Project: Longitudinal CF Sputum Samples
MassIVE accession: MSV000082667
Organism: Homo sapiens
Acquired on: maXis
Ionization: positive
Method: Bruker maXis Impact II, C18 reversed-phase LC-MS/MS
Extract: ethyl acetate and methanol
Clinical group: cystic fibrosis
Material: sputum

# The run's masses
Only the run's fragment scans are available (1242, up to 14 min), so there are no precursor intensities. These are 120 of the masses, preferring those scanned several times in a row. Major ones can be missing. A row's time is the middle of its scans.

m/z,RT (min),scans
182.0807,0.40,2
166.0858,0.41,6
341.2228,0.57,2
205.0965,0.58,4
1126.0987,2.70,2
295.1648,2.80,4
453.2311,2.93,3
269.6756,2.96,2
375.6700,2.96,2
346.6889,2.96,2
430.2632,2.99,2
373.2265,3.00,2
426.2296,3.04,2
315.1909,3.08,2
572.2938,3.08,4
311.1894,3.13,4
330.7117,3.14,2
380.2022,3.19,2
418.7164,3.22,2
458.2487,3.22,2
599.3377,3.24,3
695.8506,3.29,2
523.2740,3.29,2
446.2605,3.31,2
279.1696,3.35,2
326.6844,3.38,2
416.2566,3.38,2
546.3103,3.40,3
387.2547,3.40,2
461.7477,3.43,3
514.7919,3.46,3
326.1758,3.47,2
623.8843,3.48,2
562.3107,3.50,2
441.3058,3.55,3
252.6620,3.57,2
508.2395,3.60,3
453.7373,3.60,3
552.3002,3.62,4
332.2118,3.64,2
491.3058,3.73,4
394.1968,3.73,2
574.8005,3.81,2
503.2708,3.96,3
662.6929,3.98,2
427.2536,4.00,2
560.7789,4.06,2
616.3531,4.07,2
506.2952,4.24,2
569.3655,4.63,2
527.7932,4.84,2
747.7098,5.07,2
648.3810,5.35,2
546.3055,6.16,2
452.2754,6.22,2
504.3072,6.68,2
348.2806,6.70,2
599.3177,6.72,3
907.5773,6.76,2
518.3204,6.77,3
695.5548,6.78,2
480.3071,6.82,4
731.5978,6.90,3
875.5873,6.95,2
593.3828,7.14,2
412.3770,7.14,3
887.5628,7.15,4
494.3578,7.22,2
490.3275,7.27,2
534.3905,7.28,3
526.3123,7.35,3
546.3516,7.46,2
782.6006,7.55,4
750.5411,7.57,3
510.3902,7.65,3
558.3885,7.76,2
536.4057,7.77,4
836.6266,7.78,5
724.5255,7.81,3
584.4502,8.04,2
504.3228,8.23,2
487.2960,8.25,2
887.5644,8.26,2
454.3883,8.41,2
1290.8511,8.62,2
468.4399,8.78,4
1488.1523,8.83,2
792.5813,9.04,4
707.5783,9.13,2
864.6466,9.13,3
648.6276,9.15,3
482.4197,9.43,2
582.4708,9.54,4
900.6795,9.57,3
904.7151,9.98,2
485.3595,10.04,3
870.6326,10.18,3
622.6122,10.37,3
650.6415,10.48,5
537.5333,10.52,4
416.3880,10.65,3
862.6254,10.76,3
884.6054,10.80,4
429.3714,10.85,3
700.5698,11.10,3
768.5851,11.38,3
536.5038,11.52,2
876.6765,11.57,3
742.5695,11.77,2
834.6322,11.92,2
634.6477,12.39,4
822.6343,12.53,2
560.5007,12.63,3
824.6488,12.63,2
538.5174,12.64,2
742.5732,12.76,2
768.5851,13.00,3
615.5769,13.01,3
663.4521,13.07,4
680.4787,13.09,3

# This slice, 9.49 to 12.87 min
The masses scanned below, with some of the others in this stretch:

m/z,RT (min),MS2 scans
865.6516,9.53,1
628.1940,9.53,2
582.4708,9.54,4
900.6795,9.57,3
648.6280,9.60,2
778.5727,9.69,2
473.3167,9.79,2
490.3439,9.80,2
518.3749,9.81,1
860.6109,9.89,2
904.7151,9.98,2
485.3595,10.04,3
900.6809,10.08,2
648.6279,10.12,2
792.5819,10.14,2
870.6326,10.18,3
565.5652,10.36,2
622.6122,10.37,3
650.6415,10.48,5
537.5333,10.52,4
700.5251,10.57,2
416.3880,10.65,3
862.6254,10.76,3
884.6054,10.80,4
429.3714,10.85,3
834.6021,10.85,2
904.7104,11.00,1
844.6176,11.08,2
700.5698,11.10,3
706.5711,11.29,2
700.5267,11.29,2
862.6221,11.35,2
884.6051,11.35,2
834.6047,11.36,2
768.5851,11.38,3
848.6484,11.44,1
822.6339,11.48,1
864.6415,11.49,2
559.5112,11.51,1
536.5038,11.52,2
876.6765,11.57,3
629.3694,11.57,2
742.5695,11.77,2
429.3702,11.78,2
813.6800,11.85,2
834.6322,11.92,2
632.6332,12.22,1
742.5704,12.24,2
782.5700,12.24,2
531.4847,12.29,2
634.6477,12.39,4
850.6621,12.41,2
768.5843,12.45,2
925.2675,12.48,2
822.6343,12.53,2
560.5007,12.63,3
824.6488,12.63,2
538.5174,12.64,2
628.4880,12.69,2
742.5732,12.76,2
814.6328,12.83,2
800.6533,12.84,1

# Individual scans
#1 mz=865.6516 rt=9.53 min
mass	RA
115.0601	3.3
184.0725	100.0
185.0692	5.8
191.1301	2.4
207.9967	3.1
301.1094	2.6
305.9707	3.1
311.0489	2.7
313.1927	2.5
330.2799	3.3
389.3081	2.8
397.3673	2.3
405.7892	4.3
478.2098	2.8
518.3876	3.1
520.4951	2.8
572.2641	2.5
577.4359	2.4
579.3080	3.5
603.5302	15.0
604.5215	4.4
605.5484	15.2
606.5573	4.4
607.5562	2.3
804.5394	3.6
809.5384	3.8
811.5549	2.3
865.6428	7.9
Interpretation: Tentatively the lipid PC 42:5 (C50H90NO8P, [M+H]+). What was isolated is the M+1 isotope of that ion.

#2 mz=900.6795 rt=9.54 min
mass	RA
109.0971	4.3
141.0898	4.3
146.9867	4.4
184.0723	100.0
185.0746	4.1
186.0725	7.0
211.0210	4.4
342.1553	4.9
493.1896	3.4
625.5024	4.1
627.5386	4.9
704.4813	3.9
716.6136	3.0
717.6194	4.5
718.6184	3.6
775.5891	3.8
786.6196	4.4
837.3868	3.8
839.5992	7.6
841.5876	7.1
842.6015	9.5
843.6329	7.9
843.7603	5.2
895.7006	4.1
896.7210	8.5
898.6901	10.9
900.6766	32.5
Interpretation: Tentatively the lipid PC O-46:8 (C54H94NO7P, [M+H]+). This scan alone may not settle the call.

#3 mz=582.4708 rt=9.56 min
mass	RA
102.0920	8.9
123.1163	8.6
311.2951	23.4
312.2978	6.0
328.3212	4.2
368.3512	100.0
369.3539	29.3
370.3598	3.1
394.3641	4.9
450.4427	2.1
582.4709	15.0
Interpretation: Ion formula probably C34H64NO6+. This scan alone may not settle the call.

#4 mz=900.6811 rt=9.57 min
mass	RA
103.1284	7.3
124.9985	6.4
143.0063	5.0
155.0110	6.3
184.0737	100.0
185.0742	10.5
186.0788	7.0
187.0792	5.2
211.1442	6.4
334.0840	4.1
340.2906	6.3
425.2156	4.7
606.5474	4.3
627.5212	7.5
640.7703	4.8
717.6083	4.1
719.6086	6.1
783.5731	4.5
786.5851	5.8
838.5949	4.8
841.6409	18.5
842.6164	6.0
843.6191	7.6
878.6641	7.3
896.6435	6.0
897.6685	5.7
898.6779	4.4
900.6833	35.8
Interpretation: Ion formula probably C54H95NO7P+. This scan alone may not settle the call.

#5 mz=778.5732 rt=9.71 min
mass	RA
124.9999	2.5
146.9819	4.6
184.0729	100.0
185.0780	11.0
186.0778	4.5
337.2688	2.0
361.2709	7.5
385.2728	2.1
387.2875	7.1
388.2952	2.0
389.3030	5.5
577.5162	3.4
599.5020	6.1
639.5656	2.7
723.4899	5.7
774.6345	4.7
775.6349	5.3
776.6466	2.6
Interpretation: Fragments: 599.5020 C39H67O4+, 389.3030 C25H41O3+, 387.2875 C25H39O3+, 184.0729 C5H15NO4P+. C45H81NO7P+; most likely C45H80NO7P as [M+H]+. No structure assigned.

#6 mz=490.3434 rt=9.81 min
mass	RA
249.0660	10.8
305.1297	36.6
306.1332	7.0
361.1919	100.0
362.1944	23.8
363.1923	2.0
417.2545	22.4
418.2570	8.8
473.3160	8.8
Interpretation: Ion formula probably C29H49NO3P+. Class: Benzene and substituted derivatives. This scan alone may not settle the call.
Structure candidates for C29H45O3P [M+NH4]+, most likely first: bis(2,4-ditert-butylphenyl) methyl phosphite, COP(Oc1ccc(C(C)(C)C)cc1C(C)(C)C)Oc1ccc(C(C)(C)C)cc1C(C)(C)C 29%; CC(C)(C)c1ccc(OP(C)(=O)Oc2ccc(C(C)(C)C)cc2C(C)(C)C)c(C(C)(C)C)c1 8%; not listed 63%

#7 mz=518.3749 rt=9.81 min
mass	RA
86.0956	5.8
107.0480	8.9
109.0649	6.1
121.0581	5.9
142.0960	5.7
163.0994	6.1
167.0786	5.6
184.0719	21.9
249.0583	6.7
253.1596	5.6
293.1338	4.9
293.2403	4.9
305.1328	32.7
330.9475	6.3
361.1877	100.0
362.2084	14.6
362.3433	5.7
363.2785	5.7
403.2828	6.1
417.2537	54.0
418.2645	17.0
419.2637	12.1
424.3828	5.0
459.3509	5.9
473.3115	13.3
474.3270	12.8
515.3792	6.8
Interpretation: By mass alone: 109.0649 C7H9O+, 86.0956 C5H12N+.

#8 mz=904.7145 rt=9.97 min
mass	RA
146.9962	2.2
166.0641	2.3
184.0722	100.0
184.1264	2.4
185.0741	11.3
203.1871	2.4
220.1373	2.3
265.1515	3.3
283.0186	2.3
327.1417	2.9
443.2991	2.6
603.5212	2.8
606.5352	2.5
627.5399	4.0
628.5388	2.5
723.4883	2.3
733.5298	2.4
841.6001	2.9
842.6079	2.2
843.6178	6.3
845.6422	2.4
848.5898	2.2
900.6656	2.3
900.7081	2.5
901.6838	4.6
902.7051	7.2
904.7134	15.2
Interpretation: C54H99NO7P+; most likely C54H98NO7P as [M+H]+. No structure assigned.

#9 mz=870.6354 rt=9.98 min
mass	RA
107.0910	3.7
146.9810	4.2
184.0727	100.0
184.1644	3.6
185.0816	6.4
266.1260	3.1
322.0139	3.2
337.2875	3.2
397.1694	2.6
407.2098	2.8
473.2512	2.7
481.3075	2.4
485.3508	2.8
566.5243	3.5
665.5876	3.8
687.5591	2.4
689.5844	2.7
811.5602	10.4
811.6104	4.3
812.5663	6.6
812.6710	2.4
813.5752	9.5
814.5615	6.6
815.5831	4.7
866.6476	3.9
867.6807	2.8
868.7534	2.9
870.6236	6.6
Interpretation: Neutral losses: C3H9N to 811.5602. Fragments: 813.5752 C49H82O7P+, 811.5602 C49H80O7P+, 184.0727 C5H15NO4P+. Ion formula probably C52H89NO7P+.

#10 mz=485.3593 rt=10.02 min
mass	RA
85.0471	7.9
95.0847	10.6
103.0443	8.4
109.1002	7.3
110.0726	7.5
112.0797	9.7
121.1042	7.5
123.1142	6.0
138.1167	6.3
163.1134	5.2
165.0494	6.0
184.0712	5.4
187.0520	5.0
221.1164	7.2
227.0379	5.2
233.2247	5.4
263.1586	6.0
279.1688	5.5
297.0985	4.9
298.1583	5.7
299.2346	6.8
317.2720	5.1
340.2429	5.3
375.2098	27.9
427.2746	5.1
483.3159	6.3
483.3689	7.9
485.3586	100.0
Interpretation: Ion formula probably C31H49O4+. This scan alone may not settle the call.

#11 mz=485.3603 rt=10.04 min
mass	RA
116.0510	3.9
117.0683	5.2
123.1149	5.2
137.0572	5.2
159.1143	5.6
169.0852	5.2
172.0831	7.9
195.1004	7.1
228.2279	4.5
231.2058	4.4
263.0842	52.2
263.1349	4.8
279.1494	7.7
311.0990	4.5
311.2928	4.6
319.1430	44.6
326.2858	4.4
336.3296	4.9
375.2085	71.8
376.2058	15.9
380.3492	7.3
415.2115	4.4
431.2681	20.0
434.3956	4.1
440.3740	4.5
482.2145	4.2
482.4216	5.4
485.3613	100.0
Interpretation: Ion formula probably C31H49O4+. This scan alone may not settle the call. Much of the strong signal is not assigned to this ion.

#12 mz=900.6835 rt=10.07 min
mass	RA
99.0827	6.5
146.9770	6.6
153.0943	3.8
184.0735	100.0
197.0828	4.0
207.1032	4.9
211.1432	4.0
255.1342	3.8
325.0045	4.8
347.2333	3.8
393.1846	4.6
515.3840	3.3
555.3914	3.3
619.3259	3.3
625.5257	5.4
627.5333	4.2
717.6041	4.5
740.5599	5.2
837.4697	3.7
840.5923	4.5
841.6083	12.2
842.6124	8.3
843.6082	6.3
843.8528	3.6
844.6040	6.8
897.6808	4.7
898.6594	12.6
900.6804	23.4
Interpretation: Neutral losses: C3H9N to 841.6083. Ion formula probably C54H95NO7P+. This scan alone may not settle the call.

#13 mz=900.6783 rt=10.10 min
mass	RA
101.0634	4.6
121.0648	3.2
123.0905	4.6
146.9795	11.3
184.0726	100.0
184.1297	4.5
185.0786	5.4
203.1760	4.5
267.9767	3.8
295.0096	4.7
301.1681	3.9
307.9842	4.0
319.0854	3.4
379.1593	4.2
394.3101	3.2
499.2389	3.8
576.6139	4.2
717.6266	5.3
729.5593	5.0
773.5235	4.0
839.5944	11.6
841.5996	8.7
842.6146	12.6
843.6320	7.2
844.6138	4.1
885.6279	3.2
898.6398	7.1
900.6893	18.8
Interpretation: Ion formula probably C54H95NO7P+. This scan alone may not settle the call.

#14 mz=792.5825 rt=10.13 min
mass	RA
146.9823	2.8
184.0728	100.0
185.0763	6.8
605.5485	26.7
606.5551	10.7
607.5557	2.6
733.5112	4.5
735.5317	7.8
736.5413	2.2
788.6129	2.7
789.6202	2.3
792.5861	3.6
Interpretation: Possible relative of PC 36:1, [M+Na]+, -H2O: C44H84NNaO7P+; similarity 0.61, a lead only.

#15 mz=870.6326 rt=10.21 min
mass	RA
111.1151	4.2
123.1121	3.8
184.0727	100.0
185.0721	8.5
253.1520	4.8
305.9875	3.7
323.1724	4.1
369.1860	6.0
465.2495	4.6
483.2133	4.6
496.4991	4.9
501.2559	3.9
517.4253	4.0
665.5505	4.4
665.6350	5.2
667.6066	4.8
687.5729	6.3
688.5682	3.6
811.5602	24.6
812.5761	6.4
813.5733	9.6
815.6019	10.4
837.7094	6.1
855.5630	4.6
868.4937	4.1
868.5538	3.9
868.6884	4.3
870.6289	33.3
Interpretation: Neutral losses: C3H9N to 811.5602. Tentatively the lipid PC 44:7 (C52H90NO8P, [M+H-H2O]+). This scan alone may not settle the call.

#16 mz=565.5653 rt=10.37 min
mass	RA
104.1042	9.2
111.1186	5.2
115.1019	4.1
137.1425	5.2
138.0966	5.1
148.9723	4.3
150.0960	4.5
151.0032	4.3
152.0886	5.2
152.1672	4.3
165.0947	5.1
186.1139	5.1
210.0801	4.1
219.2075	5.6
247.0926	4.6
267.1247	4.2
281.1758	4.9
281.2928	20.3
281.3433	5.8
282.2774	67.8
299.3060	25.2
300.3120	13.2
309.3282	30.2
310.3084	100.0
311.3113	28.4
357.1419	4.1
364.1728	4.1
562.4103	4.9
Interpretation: [M+H]+ of C36H72N2O2; a weak lead is N-[2-(hexadecanoylamino)ethyl]octadecanamide, CCCCCCCCCCCCCCCCCC(=O)NCCNC(=O)CCCCCCCCCCCCCCC or something close to it. This scan alone may not settle the call.

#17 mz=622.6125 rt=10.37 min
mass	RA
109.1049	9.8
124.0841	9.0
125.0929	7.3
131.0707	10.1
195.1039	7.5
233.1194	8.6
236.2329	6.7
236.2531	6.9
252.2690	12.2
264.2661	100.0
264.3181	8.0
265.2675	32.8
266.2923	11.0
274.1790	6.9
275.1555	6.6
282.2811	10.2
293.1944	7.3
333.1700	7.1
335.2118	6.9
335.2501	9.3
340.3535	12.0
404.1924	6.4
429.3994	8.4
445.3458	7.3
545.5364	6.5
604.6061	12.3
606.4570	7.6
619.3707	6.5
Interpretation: The ion is C40H80NO3+.

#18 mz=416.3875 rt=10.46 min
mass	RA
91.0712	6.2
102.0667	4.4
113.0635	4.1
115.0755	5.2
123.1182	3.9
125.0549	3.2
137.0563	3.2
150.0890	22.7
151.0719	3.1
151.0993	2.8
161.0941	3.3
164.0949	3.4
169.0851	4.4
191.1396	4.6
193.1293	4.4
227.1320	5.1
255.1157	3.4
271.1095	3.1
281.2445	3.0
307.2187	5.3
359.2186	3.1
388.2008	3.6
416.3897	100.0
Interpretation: Ion formula probably C28H50NO+. This scan alone may not settle the call.

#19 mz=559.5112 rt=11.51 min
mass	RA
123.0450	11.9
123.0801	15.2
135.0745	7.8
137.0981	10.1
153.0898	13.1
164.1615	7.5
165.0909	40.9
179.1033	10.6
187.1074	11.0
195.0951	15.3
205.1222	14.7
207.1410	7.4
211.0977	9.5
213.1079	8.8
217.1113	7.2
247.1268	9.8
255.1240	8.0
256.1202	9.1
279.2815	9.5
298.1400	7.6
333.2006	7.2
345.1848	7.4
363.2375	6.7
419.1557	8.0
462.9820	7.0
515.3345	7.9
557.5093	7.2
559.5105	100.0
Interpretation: By mass alone: 165.0909 C10H13O2+, 123.0801 C8H11O+.

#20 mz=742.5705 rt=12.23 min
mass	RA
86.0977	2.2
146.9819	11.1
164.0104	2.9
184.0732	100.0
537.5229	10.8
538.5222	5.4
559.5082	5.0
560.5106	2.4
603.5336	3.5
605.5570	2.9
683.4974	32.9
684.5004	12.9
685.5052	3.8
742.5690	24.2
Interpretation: Neutral losses: C3H9N to 683.4974. Likely the lipid PC O-34:3 (C42H80NO7P, [M+H]+).

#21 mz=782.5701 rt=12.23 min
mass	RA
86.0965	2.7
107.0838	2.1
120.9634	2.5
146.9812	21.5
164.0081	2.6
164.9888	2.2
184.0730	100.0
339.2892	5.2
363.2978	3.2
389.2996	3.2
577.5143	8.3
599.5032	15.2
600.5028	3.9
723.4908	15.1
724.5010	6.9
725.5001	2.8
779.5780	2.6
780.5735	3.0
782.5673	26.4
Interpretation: C44H81NO8P+; most likely C44H80NO8P as [M+H]+. No structure assigned. This scan alone may not settle the call.

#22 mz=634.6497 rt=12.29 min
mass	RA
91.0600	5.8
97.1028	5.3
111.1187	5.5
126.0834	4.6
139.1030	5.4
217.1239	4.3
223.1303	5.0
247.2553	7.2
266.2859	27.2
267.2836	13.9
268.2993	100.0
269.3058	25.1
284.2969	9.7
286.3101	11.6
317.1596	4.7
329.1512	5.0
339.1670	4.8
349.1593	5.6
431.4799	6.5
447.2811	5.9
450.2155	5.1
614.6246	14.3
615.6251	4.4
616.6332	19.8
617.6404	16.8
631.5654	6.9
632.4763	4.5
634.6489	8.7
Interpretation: Fragment formulas: 286.3101 C18H40NO+, 268.2993 C18H38N+. C42H84NO2+; most likely C42H83NO2 as [M+H]+. No structure assigned.
Structure candidates for C42H83NO2 [M+H]+, most likely first: N-[(E,2S,3R)-3-hydroxyoctadec-4-en-2-yl]tetracosanamide, CCCCCCCCCCCCCC=CC(O)C(C)NC(=O)CCCCCCCCCCCCCCCCCCCCCCC 14%; CCCCCCCCC=CCCCCCCCCCCCCCC(=O)NCCCCCCCCCCCCCCCCCCO (in silico) 4%; not listed 82%

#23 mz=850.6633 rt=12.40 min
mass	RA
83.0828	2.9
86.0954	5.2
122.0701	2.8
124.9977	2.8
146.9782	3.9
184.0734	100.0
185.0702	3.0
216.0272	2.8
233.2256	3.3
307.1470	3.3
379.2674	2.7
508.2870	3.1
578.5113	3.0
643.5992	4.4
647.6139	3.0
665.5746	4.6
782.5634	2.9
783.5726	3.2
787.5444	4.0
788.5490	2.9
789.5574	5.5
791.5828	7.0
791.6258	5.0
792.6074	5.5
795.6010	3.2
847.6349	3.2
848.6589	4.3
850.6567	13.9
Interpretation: Tentatively the lipid PC O-42:5 (C50H92NO7P, [M+H]+).

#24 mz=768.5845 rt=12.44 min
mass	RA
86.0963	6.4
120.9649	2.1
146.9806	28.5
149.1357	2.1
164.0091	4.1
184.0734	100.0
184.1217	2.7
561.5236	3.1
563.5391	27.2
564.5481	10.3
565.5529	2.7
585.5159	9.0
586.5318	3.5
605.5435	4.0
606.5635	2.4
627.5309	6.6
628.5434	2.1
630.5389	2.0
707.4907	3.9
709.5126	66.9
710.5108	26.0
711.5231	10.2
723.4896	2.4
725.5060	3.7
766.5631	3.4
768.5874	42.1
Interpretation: Neutral losses: C3H9N to 709.5126. Ion formula probably C44H83NO7P+. This scan alone may not settle the call.

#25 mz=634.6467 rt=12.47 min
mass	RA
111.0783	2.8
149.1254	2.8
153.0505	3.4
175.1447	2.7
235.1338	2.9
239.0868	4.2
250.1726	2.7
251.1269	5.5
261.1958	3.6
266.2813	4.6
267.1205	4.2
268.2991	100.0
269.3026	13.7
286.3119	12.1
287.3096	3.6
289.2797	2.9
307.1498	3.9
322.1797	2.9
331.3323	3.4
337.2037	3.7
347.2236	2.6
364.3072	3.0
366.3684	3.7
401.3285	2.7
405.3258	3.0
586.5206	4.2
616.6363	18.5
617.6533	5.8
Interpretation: Neutral losses: H2O to 616.6363. Assigned ions: 616.6363 C42H82NO+, 268.2991 C18H38N+. C42H84NO2+; most likely C42H83NO2 as [M+H]+. No structure assigned.

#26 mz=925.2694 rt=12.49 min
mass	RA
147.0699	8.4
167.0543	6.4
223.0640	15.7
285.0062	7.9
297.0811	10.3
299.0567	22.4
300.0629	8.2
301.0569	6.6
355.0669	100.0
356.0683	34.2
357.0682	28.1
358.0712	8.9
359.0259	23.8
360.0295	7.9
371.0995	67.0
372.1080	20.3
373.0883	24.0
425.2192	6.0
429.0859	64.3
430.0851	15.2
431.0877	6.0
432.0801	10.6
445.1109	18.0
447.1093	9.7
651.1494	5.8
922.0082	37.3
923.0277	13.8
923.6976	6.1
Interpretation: Reads as siloxane background ion.

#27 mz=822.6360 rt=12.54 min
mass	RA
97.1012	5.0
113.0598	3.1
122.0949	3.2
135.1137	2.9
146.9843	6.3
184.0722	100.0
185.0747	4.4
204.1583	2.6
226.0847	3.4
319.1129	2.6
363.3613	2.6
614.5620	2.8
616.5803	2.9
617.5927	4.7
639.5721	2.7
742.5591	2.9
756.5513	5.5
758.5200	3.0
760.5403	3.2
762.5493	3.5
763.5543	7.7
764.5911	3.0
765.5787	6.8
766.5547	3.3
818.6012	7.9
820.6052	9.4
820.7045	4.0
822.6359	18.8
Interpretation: Likely the lipid PC O-40:5 (C48H88NO7P, [M+H]+). This scan alone may not settle the call.

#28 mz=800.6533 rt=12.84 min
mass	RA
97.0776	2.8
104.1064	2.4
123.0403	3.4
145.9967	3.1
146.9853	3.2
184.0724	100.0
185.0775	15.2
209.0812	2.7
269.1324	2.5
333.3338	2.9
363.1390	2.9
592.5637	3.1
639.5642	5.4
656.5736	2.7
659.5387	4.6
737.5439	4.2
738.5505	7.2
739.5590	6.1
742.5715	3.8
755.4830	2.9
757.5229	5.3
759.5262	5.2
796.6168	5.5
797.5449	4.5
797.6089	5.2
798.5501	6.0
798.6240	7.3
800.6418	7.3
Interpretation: Likely the lipid PC O-38:2 (C46H90NO7P, [M+H]+). This scan alone may not settle the call.

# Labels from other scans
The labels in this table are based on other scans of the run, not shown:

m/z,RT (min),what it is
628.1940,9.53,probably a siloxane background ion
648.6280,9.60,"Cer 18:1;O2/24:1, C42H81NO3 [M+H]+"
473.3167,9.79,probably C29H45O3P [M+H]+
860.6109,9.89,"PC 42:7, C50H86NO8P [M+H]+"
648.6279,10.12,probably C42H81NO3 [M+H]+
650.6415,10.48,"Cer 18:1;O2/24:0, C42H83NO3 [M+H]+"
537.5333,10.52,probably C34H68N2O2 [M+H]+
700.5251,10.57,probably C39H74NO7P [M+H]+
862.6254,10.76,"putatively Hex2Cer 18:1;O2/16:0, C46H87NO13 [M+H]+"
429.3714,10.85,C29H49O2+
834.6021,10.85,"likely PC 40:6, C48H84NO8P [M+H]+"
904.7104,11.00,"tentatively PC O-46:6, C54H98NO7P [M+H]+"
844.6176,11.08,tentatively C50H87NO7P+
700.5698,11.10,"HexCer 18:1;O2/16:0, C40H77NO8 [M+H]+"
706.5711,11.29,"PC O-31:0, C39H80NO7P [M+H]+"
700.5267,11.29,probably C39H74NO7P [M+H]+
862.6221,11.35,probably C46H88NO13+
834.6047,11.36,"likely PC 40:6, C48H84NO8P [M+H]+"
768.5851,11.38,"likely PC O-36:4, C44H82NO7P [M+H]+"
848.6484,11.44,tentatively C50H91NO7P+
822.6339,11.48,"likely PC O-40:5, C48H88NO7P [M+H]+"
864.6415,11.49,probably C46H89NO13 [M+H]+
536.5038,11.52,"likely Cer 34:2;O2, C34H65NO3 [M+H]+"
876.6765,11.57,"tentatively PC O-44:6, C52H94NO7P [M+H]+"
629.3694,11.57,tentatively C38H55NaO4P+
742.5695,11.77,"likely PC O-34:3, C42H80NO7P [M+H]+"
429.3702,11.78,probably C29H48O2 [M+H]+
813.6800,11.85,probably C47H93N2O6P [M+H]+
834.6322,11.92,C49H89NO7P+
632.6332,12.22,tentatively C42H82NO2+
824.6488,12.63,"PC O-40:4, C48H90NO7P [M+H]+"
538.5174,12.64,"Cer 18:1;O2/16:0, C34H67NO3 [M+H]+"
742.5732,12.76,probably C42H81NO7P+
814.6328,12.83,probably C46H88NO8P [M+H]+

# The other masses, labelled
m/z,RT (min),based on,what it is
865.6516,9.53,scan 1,perhaps an isotope peak of C50H91NO8P+
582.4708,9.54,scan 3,tentatively C34H64NO6+
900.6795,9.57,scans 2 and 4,"tentatively PC O-46:8, C54H94NO7P [M+H]+"
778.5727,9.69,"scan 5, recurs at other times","probably C45H80NO7P [M+H]+ (perhaps background, or a peak's tail)"
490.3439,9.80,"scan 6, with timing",probably [M+NH4]+ of the molecule that gives 473.3167 (C29H45O3P)
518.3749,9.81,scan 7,unknown
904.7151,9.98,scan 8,probably C54H98NO7P [M+H]+
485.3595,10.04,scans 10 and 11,tentatively C31H49O4+
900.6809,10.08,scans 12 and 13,tentatively C54H95NO7P+
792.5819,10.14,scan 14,unknown
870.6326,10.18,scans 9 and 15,"tentatively PC 44:7, C52H90NO8P [M+H-H2O]+"
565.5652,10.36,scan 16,"tentatively N-[2-(hexadecanoylamino)ethyl]octadecanamide or an isomer, C36H72N2O2 [M+H]+, usually a lab contaminant"
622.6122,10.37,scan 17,probably C40H80NO3+
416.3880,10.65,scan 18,tentatively C28H50NO+
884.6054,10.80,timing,probably [M+Na]+ of the molecule that gives 862.6254 (putatively Hex2Cer 18:1;O2/16:0)
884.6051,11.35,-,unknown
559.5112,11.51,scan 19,unknown
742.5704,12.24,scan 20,"likely PC O-34:3, C42H80NO7P [M+H]+"
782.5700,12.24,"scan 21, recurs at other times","probably C44H80NO8P [M+H]+ (perhaps background, or a peak's tail)"
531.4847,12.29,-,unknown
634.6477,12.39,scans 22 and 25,probably C42H83NO2 [M+H]+
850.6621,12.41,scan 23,"tentatively PC O-42:5, C50H92NO7P [M+H]+"
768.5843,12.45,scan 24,tentatively C44H83NO7P+
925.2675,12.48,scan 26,probably a siloxane background ion
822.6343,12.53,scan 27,"likely PC O-40:5, C48H88NO7P [M+H]+"
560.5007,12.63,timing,probably [M+Na]+ of the molecule that gives 538.5174 (Cer 18:1;O2/16:0)
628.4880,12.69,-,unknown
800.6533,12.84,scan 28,"likely PC O-38:2, C46H90NO7P [M+H]+"

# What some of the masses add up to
- At 9.79 min, 2 masses probably come from one molecule, C29H45O3P: 473.3167 [M+H]+ and 490.3439 [M+NH4]+.
- At 10.76 min, 2 masses probably come from one molecule, putatively Hex2Cer 18:1;O2/16:0 (C46H87NO13): 862.6254 [M+H]+ and 884.6054 [M+Na]+.
- At 12.64 min, 2 masses probably come from one molecule, Cer 18:1;O2/16:0 (C34H67NO3): 538.5174 [M+H]+ and 560.5007 [M+Na]+.